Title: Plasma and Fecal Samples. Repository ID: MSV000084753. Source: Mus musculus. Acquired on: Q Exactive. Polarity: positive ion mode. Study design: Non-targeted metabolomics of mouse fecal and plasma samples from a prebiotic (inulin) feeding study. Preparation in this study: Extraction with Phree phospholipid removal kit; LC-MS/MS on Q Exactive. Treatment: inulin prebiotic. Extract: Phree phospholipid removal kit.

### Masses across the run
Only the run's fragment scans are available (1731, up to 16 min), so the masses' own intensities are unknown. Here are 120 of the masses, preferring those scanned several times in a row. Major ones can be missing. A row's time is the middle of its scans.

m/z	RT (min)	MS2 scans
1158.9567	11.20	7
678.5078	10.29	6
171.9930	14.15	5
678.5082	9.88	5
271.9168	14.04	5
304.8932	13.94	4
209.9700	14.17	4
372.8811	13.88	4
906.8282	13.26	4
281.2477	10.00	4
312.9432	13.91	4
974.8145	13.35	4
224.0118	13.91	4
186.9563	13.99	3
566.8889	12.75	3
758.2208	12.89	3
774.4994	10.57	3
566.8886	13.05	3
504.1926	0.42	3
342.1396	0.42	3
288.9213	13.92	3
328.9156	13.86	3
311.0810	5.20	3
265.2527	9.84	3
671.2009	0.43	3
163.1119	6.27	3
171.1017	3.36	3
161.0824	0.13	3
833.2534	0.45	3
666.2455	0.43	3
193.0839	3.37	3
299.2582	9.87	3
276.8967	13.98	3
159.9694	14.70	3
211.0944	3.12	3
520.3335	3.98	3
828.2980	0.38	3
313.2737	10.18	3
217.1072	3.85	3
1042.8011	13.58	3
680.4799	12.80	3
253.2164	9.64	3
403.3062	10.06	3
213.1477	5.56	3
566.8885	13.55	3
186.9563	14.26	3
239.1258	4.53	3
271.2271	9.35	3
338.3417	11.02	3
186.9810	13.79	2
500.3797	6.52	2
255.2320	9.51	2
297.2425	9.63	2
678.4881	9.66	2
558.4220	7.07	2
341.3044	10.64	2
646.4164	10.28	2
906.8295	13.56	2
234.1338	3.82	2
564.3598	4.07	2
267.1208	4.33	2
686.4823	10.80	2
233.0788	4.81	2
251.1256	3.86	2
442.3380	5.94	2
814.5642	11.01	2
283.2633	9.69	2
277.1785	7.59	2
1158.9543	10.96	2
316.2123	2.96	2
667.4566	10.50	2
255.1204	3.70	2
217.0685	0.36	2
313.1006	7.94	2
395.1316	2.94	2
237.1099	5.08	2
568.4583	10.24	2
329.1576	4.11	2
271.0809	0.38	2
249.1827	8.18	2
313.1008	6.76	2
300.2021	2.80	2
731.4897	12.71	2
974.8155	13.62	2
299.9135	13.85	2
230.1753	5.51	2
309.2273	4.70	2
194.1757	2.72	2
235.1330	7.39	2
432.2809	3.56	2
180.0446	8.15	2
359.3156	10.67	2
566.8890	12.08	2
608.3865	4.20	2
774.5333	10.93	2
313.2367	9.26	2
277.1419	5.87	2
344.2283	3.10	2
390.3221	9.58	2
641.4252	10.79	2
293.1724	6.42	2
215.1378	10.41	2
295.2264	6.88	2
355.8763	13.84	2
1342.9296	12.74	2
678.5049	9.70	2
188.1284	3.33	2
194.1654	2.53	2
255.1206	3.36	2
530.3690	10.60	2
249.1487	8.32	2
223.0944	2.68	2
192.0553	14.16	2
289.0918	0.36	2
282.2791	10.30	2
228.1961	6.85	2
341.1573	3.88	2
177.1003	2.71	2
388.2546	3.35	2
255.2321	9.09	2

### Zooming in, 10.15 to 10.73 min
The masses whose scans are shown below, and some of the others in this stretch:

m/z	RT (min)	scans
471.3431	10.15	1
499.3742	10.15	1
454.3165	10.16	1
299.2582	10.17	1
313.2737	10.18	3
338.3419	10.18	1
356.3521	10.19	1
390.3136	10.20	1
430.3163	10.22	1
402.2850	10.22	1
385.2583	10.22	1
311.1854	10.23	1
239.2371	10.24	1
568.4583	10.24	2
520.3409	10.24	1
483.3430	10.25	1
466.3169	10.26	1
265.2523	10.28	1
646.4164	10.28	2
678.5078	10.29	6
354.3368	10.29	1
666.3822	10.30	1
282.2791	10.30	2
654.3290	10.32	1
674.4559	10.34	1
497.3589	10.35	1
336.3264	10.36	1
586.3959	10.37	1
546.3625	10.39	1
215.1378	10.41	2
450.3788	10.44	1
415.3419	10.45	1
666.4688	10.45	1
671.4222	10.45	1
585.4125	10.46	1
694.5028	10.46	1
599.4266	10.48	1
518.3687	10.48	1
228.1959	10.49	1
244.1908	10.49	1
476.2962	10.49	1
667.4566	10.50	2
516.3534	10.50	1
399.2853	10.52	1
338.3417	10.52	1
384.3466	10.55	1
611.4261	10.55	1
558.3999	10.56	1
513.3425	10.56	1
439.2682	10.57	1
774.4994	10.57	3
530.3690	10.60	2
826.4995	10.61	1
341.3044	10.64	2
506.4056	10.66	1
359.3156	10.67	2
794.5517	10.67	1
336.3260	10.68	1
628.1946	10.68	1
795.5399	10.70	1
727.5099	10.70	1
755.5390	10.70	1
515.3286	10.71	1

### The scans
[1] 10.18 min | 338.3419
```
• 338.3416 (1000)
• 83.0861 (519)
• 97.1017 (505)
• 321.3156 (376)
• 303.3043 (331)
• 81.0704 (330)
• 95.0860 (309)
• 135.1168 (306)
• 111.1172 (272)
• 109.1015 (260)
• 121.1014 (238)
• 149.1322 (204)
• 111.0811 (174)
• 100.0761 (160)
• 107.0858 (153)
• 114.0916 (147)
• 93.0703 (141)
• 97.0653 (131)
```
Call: Ion formula C22H44NO+; adduct and structure open. Class: Fatty Acyls.
Peaks:
- 81.0704 C6H9+
- 83.0861 C6H11+
- 93.0703 C7H9+
- 95.0860 C7H11+
- 97.0653 C6H9O+
- 97.1017 C7H13+
- 100.0761 C5H10NO+
- 107.0858 C8H11+
- 109.1015 C8H13+
- 111.0811 C7H11O+
- 111.1172 C8H15+
- 114.0916 C6H12NO+
- 121.1014 C9H13+
- 135.1168 C10H15+
- 149.1322 C11H17+
- 303.3043 C22H39+ (loss of H2O + NH3)
- 321.3156 C22H41O+ (loss of NH3)
- 338.3416 precursor

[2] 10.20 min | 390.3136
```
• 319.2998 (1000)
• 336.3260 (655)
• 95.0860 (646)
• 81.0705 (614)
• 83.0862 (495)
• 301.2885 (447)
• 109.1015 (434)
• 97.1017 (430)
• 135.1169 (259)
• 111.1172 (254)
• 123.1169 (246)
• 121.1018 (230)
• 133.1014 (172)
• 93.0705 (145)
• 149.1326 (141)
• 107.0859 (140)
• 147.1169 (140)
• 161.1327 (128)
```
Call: Low-mass fragments fit 161.1327 C12H17+, 149.1326 C11H17+, 147.1169 C11H15+, 135.1169 C10H15+, 133.1014 C10H13+, 123.1169 C9H15+, 121.1018 C9H13+, 111.1172 C8H15+, 109.1015 C8H13+, 107.0859 C8H11+, 97.1017 C7H13+, 95.0860 C7H11+, 93.0705 C7H9+, 83.0862 C6H11+, 81.0705 C6H9+. No formula scored well. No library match.

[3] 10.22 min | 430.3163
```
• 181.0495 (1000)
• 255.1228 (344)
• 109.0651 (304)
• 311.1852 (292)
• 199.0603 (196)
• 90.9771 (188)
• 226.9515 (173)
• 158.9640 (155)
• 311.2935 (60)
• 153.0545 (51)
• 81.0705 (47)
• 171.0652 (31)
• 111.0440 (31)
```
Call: Likely formula C23H40O6 ([M+NH4]+, ion C23H44NO6+). This scan alone may not settle the call.
Peaks:
- 81.0705 C6H9+
- 109.0651 C7H9O+
- 153.0545 C8H9O3+
- 181.0495 C9H9O4+
- 199.0603 C9H11O5+

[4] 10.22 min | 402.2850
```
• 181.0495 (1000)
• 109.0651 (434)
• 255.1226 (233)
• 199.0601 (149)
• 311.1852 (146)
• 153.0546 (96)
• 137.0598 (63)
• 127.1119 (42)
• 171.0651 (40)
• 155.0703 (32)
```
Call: Likely formula C21H36O6 ([M+NH4]+, ion C21H40NO6+).
Peaks:
- 109.0651 C7H9O+
- 127.1119 C8H15O+
- 137.0598 C8H9O2+
- 153.0546 C8H9O3+
- 171.0651 C8H11O4+
- 181.0495 C9H9O4+
- 199.0601 C9H11O5+
Possible structures for C21H36O6 [M+NH4]+ (probability):
- tributyl cyclohexane-1,2,4-tricarboxylate, CCCCOC(=O)C1CCC(C(=O)OCCCC)C(C(=O)OCCCC)C1 0.22
- tributyl cyclohexane-1,2,3-tricarboxylate, CCCCOC(=O)C1CCCC(C(=O)OCCCC)C1C(=O)OCCCC 0.13
- tributyl cyclohexane-1,3,5-tricarboxylate, CCCCOC(=O)C1CC(C(=O)OCCCC)CC(C(=O)OCCCC)C1 0.11
- tris(2-methylpropyl) cyclohexane-1,2,3-tricarboxylate, CC(C)COC(=O)C1CCCC(C(=O)OCC(C)C)C1C(=O)OCC(C)C 0.09
- tris(2-methylpropyl) cyclohexane-1,3,5-tricarboxylate, CC(C)COC(=O)C1CC(C(=O)OCC(C)C)CC(C(=O)OCC(C)C)C1 0.07
- none of these 0.38

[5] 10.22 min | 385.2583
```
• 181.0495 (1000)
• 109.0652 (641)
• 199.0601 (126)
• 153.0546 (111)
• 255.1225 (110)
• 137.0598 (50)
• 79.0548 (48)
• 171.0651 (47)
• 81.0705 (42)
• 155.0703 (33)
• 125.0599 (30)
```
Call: Elutes with scan 4, and the two masses fit one molecule, C21H36O6, as [M+NH4]+ there and [M+H]+ here. The ion is then C21H37O6+.
Peaks:
- 79.0548 C6H7+
- 81.0705 C6H9+
- 109.0652 C7H9O+
- 137.0598 C8H9O2+
- 153.0546 C8H9O3+
- 171.0651 C8H11O4+
- 181.0495 C9H9O4+
- 199.0601 C9H11O5+ (loss of C12H26O)
- 255.1225 C13H19O5+ (loss of C8H18O)
Possible structures for C21H36O6 [M+H]+ (probability):
- tributyl cyclohexane-1,2,3-tricarboxylate, CCCCOC(=O)C1CCCC(C(=O)OCCCC)C1C(=O)OCCCC 0.22
- tributyl cyclohexane-1,2,4-tricarboxylate, CCCCOC(=O)C1CCC(C(=O)OCCCC)C(C(=O)OCCCC)C1 0.15
- tris(2-methylpropyl) cyclohexane-1,2,3-tricarboxylate, CC(C)COC(=O)C1CCCC(C(=O)OCC(C)C)C1C(=O)OCC(C)C 0.09
- tributyl cyclohexane-1,3,5-tricarboxylate, CCCCOC(=O)C1CC(C(=O)OCCCC)CC(C(=O)OCCCC)C1 0.06
- tris(2-methylpropyl) cyclohexane-1,2,4-tricarboxylate, CC(C)COC(=O)C1CCC(C(=O)OCC(C)C)C(C(=O)OCC(C)C)C1 0.06
- none of these 0.42

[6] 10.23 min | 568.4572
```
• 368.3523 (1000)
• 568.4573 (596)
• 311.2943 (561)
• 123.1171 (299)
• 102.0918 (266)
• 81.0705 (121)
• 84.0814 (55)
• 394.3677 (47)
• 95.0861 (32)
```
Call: Ion formula C33H62NO6+; adduct and structure open. Class: Fatty Acyls.
Peaks:
- 81.0705 C6H9+
- 84.0814 C5H10N+
- 102.0918 C5H12NO+
- 123.1171 C9H15+
- 311.2943 C20H39O2+
- 368.3523 C23H46NO2+
- 394.3677 C25H48NO2+ (loss of C8H14O4)
- 568.4573 precursor

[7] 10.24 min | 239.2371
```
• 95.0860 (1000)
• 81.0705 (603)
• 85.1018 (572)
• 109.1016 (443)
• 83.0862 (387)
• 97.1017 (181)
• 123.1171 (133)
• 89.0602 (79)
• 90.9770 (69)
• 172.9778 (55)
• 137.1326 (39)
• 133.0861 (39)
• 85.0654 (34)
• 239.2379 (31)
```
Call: Ion formula C16H31O+; adduct and structure open. Class: Fatty Acyls.
Peaks:
- 81.0705 C6H9+ (loss of C10H22O)
- 83.0862 C6H11+ (loss of C10H20O)
- 85.1018 C6H13+ (loss of C10H18O)
- 95.0860 C7H11+ (loss of C9H20O)
- 97.1017 C7H13+ (loss of C9H18O)
- 109.1016 C8H13+ (loss of C8H18O)
- 123.1171 C9H15+ (loss of C7H16O)
- 239.2379 precursor

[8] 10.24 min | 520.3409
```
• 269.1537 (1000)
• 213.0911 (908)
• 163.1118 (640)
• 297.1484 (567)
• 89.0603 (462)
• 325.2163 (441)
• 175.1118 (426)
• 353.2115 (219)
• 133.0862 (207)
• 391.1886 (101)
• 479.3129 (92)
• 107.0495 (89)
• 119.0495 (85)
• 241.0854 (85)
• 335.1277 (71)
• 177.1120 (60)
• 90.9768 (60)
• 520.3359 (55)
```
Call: Likely formula C33H42O4 ([M+NH4]+, ion C33H46NO4+).
Peaks:
- 107.0495 C7H7O+
- 119.0495 C8H7O+
- 163.1118 C11H15O+
- 175.1118 C12H15O+
- 213.0911 C14H13O2+
- 269.1537 C18H21O2+
- 297.1484 C19H21O3+
- 325.2163 C22H29O2+ (loss of C11H17NO2)
- 335.1277 C21H19O4+ (loss of C12H27N)
- 353.2115 C23H29O3+ (loss of C10H17NO)

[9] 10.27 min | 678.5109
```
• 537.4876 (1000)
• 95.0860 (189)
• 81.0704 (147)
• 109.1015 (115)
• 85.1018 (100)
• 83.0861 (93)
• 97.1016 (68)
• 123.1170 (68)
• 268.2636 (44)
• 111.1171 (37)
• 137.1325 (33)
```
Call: Low-mass fragments fit 123.1170 C9H15+, 109.1015 C8H13+, 97.1016 C7H13+, 95.0860 C7H11+, 85.1018 C6H13+, 83.0861 C6H11+, 81.0704 C6H9+. Tentative formulas, best first: C43H68NO5+, score 0.25. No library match.

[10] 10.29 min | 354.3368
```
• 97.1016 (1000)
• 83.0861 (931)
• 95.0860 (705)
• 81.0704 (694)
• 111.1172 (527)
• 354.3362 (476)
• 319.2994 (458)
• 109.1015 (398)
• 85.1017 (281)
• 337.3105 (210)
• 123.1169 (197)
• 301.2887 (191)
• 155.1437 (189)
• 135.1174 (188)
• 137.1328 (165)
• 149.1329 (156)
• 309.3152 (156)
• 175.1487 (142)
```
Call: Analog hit: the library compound | NCCCCCCCCCCCCCCCC(=O)C1CCCCC1 | [M+H]+ | delta +15.9949 | +O. Formula C22H43NO2, [M+H]+. The scaffold is a hypothesis.
Peaks:
- 81.0704 C6H9+
- 83.0861 C6H11+
- 85.1017 C6H13+
- 95.0860 C7H11+
- 97.1016 C7H13+
- 109.1015 C8H13+
- 111.1172 C8H15+
- 123.1169 C9H15+
- 135.1174 C10H15+
- 149.1329 C11H17+
- 319.2994 C22H39O+ (loss of H2O + NH3)
- 337.3105 C22H41O2+ (loss of NH3)
- 354.3362 precursor

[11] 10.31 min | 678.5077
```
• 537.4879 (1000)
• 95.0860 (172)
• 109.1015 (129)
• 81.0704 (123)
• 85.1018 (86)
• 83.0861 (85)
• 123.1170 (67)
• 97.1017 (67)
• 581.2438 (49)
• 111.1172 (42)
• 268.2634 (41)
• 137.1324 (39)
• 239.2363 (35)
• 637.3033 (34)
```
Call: [M+H]+ of PE 31:0, C36H72NO8P (rule-based lipid annotation). Sum composition; the individual chains are not resolved.
Peaks:
- 81.0704 C6H9+
- 83.0861 C6H11+
- 85.1018 C6H13+
- 95.0860 C7H11+
- 97.1017 C7H13+
- 109.1015 C8H13+
- 111.1172 C8H15+
- 123.1170 C9H15+
- 268.2634 C17H34NO+
- 537.4879 C34H65O4+ (loss of C2H8NO4P)

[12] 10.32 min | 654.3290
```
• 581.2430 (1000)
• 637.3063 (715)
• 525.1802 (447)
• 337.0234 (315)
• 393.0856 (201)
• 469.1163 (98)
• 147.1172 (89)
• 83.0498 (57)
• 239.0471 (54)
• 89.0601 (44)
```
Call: Tentatively CC(C)(C)c1ccc(OP2(=O)OCC3(CO2)COP(=O)(Oc2ccc(C(C)(C)C)cc2C(C)(C)C)OC3)c(C(C)(C)C)c1 (C33H50O8P2, [M+NH4]+). Class: Organic phosphoric acids and derivatives.
Peaks:
- 83.0498 C5H7O+
- 147.1172 C11H15+
- 239.0471 C11H12O4P+
- 337.0234 C11H15O8P2+
- 393.0856 C15H23O8P2+
- 525.1802 C25H35O8P2+ (loss of C8H19N)
- 581.2430 C29H43O8P2+ (loss of C4H11N)
- 637.3063 C33H51O8P2+ (loss of NH3)
Possible structures for C33H50O8P2 [M+NH4]+ (probability):
- CC(C)(C)c1ccc(OP2(=O)OCC3(CO2)COP(=O)(Oc2ccc(C(C)(C)C)cc2C(C)(C)C)OC3)c(C(C)(C)C)c1 0.66
- none of these 0.34

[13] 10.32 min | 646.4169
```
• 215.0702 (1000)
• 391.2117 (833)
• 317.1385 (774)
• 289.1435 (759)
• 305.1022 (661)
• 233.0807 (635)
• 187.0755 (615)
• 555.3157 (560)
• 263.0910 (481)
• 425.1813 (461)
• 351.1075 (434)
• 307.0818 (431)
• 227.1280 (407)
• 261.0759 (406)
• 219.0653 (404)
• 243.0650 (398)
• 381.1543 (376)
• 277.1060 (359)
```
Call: No formula scored well. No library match.

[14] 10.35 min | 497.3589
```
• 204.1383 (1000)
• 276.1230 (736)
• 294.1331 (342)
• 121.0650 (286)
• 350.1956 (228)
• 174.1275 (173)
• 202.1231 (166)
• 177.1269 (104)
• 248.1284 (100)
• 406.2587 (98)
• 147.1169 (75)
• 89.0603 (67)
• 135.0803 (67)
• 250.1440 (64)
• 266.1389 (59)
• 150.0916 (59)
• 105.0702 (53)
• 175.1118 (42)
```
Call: Low-mass fragments fit 174.1275 C12H16N+, 150.0916 C9H12NO+, 147.1169 C11H15+, 135.0803 C9H11O+, 121.0650 C8H9O+, 105.0702 C8H9+, 89.0603 C4H9O2+. No formula scored well. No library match.

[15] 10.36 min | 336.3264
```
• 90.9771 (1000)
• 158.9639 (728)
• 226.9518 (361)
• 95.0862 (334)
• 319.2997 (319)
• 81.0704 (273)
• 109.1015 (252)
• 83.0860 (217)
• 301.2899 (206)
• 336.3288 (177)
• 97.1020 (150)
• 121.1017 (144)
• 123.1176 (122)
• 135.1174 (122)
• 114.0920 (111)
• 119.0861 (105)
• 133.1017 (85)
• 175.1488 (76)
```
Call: Comes out with scan 10, and together they fit one molecule, C22H43NO2, as [M+H]+ there and [M+H-H2O]+ here. The ion is then C22H42NO+.
Peaks:
- 81.0704 C6H9+
- 83.0860 C6H11+
- 95.0862 C7H11+
- 97.1020 C7H13+
- 109.1015 C8H13+
- 114.0920 C6H12NO+
- 119.0861 C9H11+
- 121.1017 C9H13+
- 123.1176 C9H15+
- 133.1017 C10H13+
- 135.1174 C10H15+
- 175.1488 C13H19+
- 301.2899 C22H37+ (loss of H2O + NH3)
- 319.2997 C22H39O+ (loss of NH3)
- 336.3288 precursor

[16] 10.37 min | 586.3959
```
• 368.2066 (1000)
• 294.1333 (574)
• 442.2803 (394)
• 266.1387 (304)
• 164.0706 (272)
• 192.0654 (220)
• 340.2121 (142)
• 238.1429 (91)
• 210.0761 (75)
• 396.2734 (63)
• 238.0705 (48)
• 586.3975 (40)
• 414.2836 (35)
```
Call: Tentative formulas, best first: C31H56NO9+, score 0.60. Assuming C31H56NO9+: fragments: 442.2803 C23H40NO7+, 368.2066 C19H30NO6+, 340.2121 C18H30NO5+, 294.1333 C15H20NO5+, 266.1387 C14H20NO4+, 238.0705 C11H12NO5+, 210.0761 C10H12NO4+, 192.0654 C10H10NO3+, 164.0706 C9H10NO2+. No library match.

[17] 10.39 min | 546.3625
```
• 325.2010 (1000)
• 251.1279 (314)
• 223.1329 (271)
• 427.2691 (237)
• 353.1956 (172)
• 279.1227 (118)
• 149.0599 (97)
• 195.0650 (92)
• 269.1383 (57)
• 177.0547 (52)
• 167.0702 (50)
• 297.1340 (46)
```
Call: Likely formula C28H48O9 ([M+NH4]+, ion C28H52NO9+). Class: Carboxylic acids and derivatives.
Peaks:
- 149.0599 C9H9O2+
- 167.0702 C9H11O3+
- 177.0547 C10H9O3+
- 195.0650 C10H11O4+
- 223.1329 C13H19O3+
- 251.1279 C14H19O4+
- 269.1383 C14H21O5+
- 279.1227 C15H19O5+
- 297.1340 C15H21O6+
- 325.2010 C18H29O5+
- 427.2691 C23H39O7+ (loss of C5H13NO2)

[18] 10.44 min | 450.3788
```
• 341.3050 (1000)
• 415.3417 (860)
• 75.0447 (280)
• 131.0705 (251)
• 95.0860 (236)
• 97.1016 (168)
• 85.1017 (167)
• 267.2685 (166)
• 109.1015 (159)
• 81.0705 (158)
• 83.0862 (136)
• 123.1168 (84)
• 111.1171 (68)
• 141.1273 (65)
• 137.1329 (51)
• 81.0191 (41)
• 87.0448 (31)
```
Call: Likely formula C24H48O6 ([M+NH4]+, ion C24H52NO6+). Class: Glycerolipids.
Peaks:
- 75.0447 C3H7O2+
- 81.0705 C6H9+
- 83.0862 C6H11+
- 85.1017 C6H13+
- 95.0860 C7H11+
- 97.1016 C7H13+
- 109.1015 C8H13+
- 111.1171 C8H15+
- 123.1168 C9H15+
- 131.0705 C6H11O3+
- 137.1329 C10H17+
- 141.1273 C9H17O+
- 341.3050 C21H41O3+
- 415.3417 C24H47O5+ (loss of H2O + NH3)
Possible structures for C24H48O6 [M+NH4]+ (probability):
- 3-(2,3-Dihydroxypropoxy)-2-hydroxypropyl stearate, CCCCCCCCCCCCCCCCCC(=O)OCC(O)COCC(O)CO 0.49
- CCCCCCCCCCCCCCCCCC(=O)OC(CO)COCC(O)CO 0.09
- CC(C)CCCCCCCCCCCCCCC(=O)OCC(O)COCC(O)CO 0.07
- [2-(2,3-dihydroxypropoxy)-3-hydroxypropyl] octadecanoate, CCCCCCCCCCCCCCCCCC(=O)OCC(CO)OCC(O)CO 0.04
- none of these 0.31

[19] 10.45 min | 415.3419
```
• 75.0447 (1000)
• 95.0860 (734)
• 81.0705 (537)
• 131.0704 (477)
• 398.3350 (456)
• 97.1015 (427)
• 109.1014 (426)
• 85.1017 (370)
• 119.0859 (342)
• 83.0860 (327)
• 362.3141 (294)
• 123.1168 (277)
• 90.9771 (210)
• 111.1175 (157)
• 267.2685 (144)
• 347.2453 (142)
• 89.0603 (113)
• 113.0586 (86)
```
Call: Appears at about the same time as scan 18, and the two masses fit one molecule, C24H48O6, as [M+NH4]+ there and [M+H-H2O]+ here. The ion is then C24H47O5+.
Peaks:
- 75.0447 C3H7O2+
- 81.0705 C6H9+
- 83.0860 C6H11+
- 85.1017 C6H13+
- 95.0860 C7H11+
- 97.1015 C7H13+
- 109.1014 C8H13+
- 111.1175 C8H15+
- 119.0859 C9H11+
- 123.1168 C9H15+
- 131.0704 C6H11O3+
- 267.2685 C18H35O+ (loss of C6H12O4)

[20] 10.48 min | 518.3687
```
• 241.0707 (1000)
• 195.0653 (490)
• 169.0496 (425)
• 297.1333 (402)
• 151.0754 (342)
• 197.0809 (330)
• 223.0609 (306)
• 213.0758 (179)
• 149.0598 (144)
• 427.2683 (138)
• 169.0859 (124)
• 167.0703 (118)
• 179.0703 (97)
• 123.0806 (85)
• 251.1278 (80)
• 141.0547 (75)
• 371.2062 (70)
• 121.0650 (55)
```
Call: Likely formula C27H48O8 ([M+NH4]+, ion C27H52NO8+).
Peaks:
- 121.0650 C8H9O+
- 123.0806 C8H11O+
- 141.0547 C7H9O3+
- 149.0598 C9H9O2+
- 151.0754 C9H11O2+
- 167.0703 C9H11O3+
- 169.0496 C8H9O4+
- 169.0859 C9H13O3+
- 179.0703 C10H11O3+
- 195.0653 C10H11O4+
- 197.0809 C10H13O4+
- 213.0758 C10H13O5+
- 223.0609 C11H11O5+
- 241.0707 C11H13O6+
- 251.1278 C14H19O4+

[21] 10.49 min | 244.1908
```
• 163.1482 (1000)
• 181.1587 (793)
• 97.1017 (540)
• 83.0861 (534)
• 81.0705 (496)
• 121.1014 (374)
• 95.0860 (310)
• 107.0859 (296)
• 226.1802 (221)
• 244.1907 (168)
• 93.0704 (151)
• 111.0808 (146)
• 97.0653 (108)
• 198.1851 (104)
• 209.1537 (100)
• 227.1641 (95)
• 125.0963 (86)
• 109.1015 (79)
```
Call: Ion formula C13H26NO3+; adduct and structure open.
Peaks:
- 81.0705 C6H9+ (loss of C7H17NO3)
- 83.0861 C6H11+ (loss of C7H15NO3)
- 93.0704 C7H9+
- 95.0860 C7H11+ (loss of C6H15NO3)
- 97.0653 C6H9O+ (loss of C7H17NO2)
- 97.1017 C7H13+ (loss of C6H13NO3)
- 107.0859 C8H11+
- 109.1015 C8H13+ (loss of C5H13NO3)
- 111.0808 C7H11O+ (loss of C6H15NO2)
- 121.1014 C9H13+
- 125.0963 C8H13O+ (loss of C5H13NO2)
- 163.1482 C12H19+
- 181.1587 C12H21O+ (loss of CH5NO2)
- 198.1851 C12H24NO+ (loss of CH2O2)
- 209.1537 C13H21O2+ (loss of H2O + NH3)
- 226.1802 C13H24NO2+ (loss of H2O)
- 227.1641 C13H23O3+ (loss of NH3)
- 244.1907 precursor

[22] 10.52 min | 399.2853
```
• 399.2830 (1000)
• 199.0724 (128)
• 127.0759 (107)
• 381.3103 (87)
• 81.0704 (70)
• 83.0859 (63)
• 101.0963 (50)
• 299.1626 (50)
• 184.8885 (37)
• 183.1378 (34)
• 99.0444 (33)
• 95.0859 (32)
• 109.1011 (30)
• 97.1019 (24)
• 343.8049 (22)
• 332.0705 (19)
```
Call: Low-mass fragments fit 127.0759 C7H11O2+, 109.1011 C8H13+, 101.0963 C6H13O+, 99.0444 C5H7O2+, 97.1019 C7H13+, 95.0859 C7H11+, 83.0859 C6H11+, 81.0704 C6H9+. No formula scored well. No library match.

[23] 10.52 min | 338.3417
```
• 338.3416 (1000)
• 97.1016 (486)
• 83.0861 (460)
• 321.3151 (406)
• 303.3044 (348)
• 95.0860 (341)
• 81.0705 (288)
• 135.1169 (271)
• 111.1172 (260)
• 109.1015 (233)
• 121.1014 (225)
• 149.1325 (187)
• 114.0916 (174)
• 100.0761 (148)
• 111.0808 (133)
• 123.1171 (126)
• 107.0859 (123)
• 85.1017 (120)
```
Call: Ion formula C22H44NO+; adduct and structure open. Class: Fatty Acyls.
Peaks:
- 81.0705 C6H9+
- 83.0861 C6H11+
- 85.1017 C6H13+
- 95.0860 C7H11+
- 97.1016 C7H13+
- 100.0761 C5H10NO+
- 107.0859 C8H11+
- 109.1015 C8H13+
- 111.0808 C7H11O+
- 111.1172 C8H15+
- 114.0916 C6H12NO+
- 121.1014 C9H13+
- 123.1171 C9H15+
- 135.1169 C10H15+
- 149.1325 C11H17+
- 303.3044 C22H39+ (loss of H2O + NH3)
- 321.3151 C22H41O+ (loss of NH3)
- 338.3416 precursor

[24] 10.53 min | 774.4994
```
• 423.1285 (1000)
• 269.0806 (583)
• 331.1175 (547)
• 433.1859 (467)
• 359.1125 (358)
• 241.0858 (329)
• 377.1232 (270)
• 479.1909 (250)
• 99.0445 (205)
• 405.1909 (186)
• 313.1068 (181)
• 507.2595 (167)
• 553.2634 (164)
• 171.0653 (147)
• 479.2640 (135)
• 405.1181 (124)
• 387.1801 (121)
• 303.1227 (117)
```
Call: Low-mass fragments fit 99.0445 C5H7O2+. No formula scored well. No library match.

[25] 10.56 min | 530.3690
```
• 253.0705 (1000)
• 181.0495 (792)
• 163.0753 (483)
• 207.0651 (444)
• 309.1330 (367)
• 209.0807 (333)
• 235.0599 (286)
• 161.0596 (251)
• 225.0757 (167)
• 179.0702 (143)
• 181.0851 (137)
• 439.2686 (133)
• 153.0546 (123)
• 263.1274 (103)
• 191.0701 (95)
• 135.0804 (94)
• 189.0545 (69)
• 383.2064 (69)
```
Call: Likely formula C28H48O8 ([M+NH4]+, ion C28H52NO8+).
Peaks:
- 135.0804 C9H11O+
- 153.0546 C8H9O3+
- 161.0596 C10H9O2+
- 163.0753 C10H11O2+
- 179.0702 C10H11O3+
- 181.0495 C9H9O4+
- 189.0545 C11H9O3+
- 191.0701 C11H11O3+
- 207.0651 C11H11O4+
- 209.0807 C11H13O4+
- 225.0757 C11H13O5+
- 235.0599 C12H11O5+
- 253.0705 C12H13O6+
- 263.1274 C15H19O4+

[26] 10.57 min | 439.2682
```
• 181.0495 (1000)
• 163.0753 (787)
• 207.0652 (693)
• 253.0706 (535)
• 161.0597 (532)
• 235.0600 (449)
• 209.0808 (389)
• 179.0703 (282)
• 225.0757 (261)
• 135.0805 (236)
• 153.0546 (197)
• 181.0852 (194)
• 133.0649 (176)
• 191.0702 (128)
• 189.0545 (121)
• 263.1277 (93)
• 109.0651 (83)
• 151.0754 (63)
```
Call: Low-mass fragments fit 153.0546 C8H9O3+, 135.0805 C9H11O+, 109.0651 C7H9O+. Tentative formulas, best first: C24H39O7+, score 0.37. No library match.

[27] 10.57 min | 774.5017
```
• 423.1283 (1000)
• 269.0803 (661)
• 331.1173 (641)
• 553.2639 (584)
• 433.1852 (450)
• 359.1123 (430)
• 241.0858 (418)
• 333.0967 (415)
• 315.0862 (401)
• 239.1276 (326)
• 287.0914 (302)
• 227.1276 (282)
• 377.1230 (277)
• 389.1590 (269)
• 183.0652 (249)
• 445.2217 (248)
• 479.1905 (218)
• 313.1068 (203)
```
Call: No formula scored well. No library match.

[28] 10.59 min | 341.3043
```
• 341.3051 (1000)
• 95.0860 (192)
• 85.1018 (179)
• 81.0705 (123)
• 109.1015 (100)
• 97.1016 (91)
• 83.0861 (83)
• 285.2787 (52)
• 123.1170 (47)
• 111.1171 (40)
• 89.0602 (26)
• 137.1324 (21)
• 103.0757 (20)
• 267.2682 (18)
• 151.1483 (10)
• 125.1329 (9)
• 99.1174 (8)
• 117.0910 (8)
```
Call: Tentatively the lipid MG 18:0 (C21H42O4, [M+H-H2O]+).
Peaks:
- 81.0705 C6H9+
- 83.0861 C6H11+
- 85.1018 C6H13+
- 95.0860 C7H11+
- 97.1016 C7H13+
- 99.1174 C7H15+
- 103.0757 C5H11O2+
- 109.1015 C8H13+
- 111.1171 C8H15+
- 117.0910 C6H13O2+
- 123.1170 C9H15+
- 125.1329 C9H17+
- 137.1324 C10H17+
- 151.1483 C11H19+ (loss of C10H22O3)
- 267.2682 C18H35O+ (loss of C3H6O2)
- 285.2787 C18H37O2+ (loss of C3H4O)
- 341.3051 precursor

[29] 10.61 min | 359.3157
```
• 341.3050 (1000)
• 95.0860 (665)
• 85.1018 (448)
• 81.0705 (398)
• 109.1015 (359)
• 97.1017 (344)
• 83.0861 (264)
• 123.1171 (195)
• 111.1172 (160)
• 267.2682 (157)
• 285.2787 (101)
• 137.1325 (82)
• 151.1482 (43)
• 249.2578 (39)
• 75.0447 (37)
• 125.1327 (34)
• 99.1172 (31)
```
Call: Comes out with scan 28, and the two masses fit one molecule, C21H42O4, as [M+H-H2O]+ there and [M+H]+ here. C21H42O4, [M+H]+: MG 18:0 or an isomer (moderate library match). The spectrum gives chain length, not branching or attachment site. Compound class: monoacylglycerol.
Peaks:
- 75.0447 C3H7O2+
- 81.0705 C6H9+
- 83.0861 C6H11+
- 85.1018 C6H13+
- 95.0860 C7H11+
- 97.1017 C7H13+
- 99.1172 C7H15+
- 109.1015 C8H13+
- 111.1172 C8H15+
- 123.1171 C9H15+
- 125.1327 C9H17+
- 137.1325 C10H17+
- 151.1482 C11H19+
- 249.2578 C18H33+
- 267.2682 C18H35O+ (loss of C3H8O3)
- 285.2787 C18H37O2+ (loss of C3H6O2)
- 341.3050 C21H41O3+ (loss of H2O)

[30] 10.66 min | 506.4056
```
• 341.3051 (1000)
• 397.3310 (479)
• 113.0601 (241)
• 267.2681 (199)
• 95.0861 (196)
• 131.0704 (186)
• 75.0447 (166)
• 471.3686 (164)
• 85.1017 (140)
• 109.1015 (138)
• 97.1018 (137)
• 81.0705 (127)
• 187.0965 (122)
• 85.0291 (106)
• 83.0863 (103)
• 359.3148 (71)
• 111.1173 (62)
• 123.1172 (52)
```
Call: Likely formula C27H52O7 ([M+NH4]+, ion C27H56NO7+). Class: Glycerolipids.
Peaks:
- 75.0447 C3H7O2+
- 81.0705 C6H9+
- 83.0863 C6H11+
- 85.0291 C4H5O2+
- 85.1017 C6H13+
- 95.0861 C7H11+
- 97.1018 C7H13+
- 109.1015 C8H13+
- 111.1173 C8H15+
- 113.0601 C6H9O2+
- 123.1172 C9H15+
- 131.0704 C6H11O3+
- 187.0965 C9H15O4+
- 267.2681 C18H35O+
- 341.3051 C21H41O3+ (loss of C6H15NO4)
- 397.3310 C24H45O4+
- 471.3686 C27H51O6+ (loss of H2O + NH3)

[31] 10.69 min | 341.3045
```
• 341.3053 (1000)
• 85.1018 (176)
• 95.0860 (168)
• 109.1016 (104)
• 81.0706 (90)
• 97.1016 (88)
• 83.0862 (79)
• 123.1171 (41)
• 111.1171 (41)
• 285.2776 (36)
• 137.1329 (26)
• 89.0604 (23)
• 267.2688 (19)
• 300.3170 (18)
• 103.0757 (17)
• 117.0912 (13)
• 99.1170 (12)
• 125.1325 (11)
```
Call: Tentatively the lipid MG 18:0 (C21H42O4, [M+H-H2O]+).
Peaks:
- 81.0706 C6H9+
- 83.0862 C6H11+
- 85.1018 C6H13+
- 95.0860 C7H11+
- 97.1016 C7H13+
- 99.1170 C7H15+
- 103.0757 C5H11O2+
- 109.1016 C8H13+
- 111.1171 C8H15+
- 117.0912 C6H13O2+
- 123.1171 C9H15+
- 125.1325 C9H17+
- 137.1329 C10H17+
- 267.2688 C18H35O+ (loss of C3H6O2)
- 341.3053 precursor

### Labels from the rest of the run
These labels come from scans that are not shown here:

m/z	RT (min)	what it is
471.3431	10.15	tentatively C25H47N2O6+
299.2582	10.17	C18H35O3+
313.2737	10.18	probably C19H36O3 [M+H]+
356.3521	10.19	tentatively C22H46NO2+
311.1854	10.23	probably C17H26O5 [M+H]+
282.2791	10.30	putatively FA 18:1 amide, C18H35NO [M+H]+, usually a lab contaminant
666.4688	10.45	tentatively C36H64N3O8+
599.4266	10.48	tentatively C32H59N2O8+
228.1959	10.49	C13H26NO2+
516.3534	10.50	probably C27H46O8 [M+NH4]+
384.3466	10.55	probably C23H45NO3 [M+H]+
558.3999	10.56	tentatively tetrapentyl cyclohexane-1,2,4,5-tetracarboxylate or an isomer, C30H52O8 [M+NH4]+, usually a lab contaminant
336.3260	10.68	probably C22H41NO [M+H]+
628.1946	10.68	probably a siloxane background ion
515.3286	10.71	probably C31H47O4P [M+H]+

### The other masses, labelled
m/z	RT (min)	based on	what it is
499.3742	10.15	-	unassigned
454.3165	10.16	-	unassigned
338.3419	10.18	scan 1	C22H44NO+
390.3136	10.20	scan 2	unassigned
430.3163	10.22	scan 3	probably C23H40O6 [M+NH4]+
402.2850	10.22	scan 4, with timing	probably [M+NH4]+ of the molecule that gives 385.2583 (C21H36O6)
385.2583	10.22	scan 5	probably C21H36O6 [M+H]+
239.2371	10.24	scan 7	C16H31O+
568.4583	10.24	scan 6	C33H62NO6+
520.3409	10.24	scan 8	probably C33H42O4 [M+NH4]+
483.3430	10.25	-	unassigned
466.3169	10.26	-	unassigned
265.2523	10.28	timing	probably [M+H-NH3]+ of the molecule that gives 282.2791 (putatively FA 18:1 amide), usually a lab contaminant
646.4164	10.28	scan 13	unassigned
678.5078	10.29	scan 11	PE 31:0, C36H72NO8P [M+H]+
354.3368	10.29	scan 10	probably C22H43NO2 [M+H]+
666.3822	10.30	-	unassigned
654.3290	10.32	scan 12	tentatively CC(C)(C)c1ccc(OP2(=O)OCC3(CO2)COP(=O)(Oc2ccc(C(C)(C)C)cc2C(C)(C)C)OC3)c(C(C)(C)C)c1, C33H50O8P2 [M+NH4]+, usually a lab contaminant
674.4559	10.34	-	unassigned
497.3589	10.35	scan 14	unassigned
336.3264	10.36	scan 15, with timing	probably [M+H-H2O]+ of the molecule that gives 354.3368 (C22H43NO2)
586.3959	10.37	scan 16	unassigned
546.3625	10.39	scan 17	probably C28H48O9 [M+NH4]+
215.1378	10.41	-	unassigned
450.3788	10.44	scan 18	probably C24H48O6 [M+NH4]+
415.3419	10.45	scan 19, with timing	probably [M+H-H2O]+ of the molecule that gives 450.3788 (C24H48O6)
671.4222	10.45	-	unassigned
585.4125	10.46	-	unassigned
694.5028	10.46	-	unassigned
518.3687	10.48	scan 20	probably C27H48O8 [M+NH4]+
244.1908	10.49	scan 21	C13H26NO3+
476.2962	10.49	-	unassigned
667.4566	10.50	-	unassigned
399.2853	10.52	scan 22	unassigned
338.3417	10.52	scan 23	C22H44NO+
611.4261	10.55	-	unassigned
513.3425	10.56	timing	probably [M+H]+ of the molecule that gives 530.3690 (C28H48O8)
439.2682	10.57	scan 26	unassigned
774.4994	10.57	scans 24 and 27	unassigned
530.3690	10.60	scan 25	probably C28H48O8 [M+NH4]+
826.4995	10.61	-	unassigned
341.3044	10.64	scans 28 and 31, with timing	probably [M+H-H2O]+ of the molecule that gives 359.3156 (tentatively MG 18:0 or an isomer)
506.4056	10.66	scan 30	probably C27H52O7 [M+NH4]+
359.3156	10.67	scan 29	tentatively MG 18:0 or an isomer, C21H42O4 [M+H]+
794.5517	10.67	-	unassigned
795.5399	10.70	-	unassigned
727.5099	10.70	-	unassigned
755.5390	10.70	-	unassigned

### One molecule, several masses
- At 10.22 min, 2 masses probably come from one molecule, C21H36O6: 385.2583 [M+H]+ and 402.2850 [M+NH4]+.
- At 10.29 min, 2 masses probably come from one molecule, C22H43NO2: 354.3368 [M+H]+ and 336.3264 [M+H-H2O]+.
- At 10.30 min, 2 masses probably come from one molecule, putatively FA 18:1 amide (C18H35NO), usually a lab contaminant: 282.2791 [M+H]+ and 265.2523 [M+H-NH3]+.
- At 10.44 min, 2 masses probably come from one molecule, C24H48O6: 450.3788 [M+NH4]+ and 415.3419 [M+H-H2O]+.
- At 10.60 min, 2 masses probably come from one molecule, C28H48O8: 530.3690 [M+NH4]+ and 513.3425 [M+H]+.
- At 10.67 min, 2 masses probably come from one molecule, tentatively MG 18:0 or an isomer (C21H42O4): 359.3156 [M+H]+ and 341.3044 [M+H-H2O]+.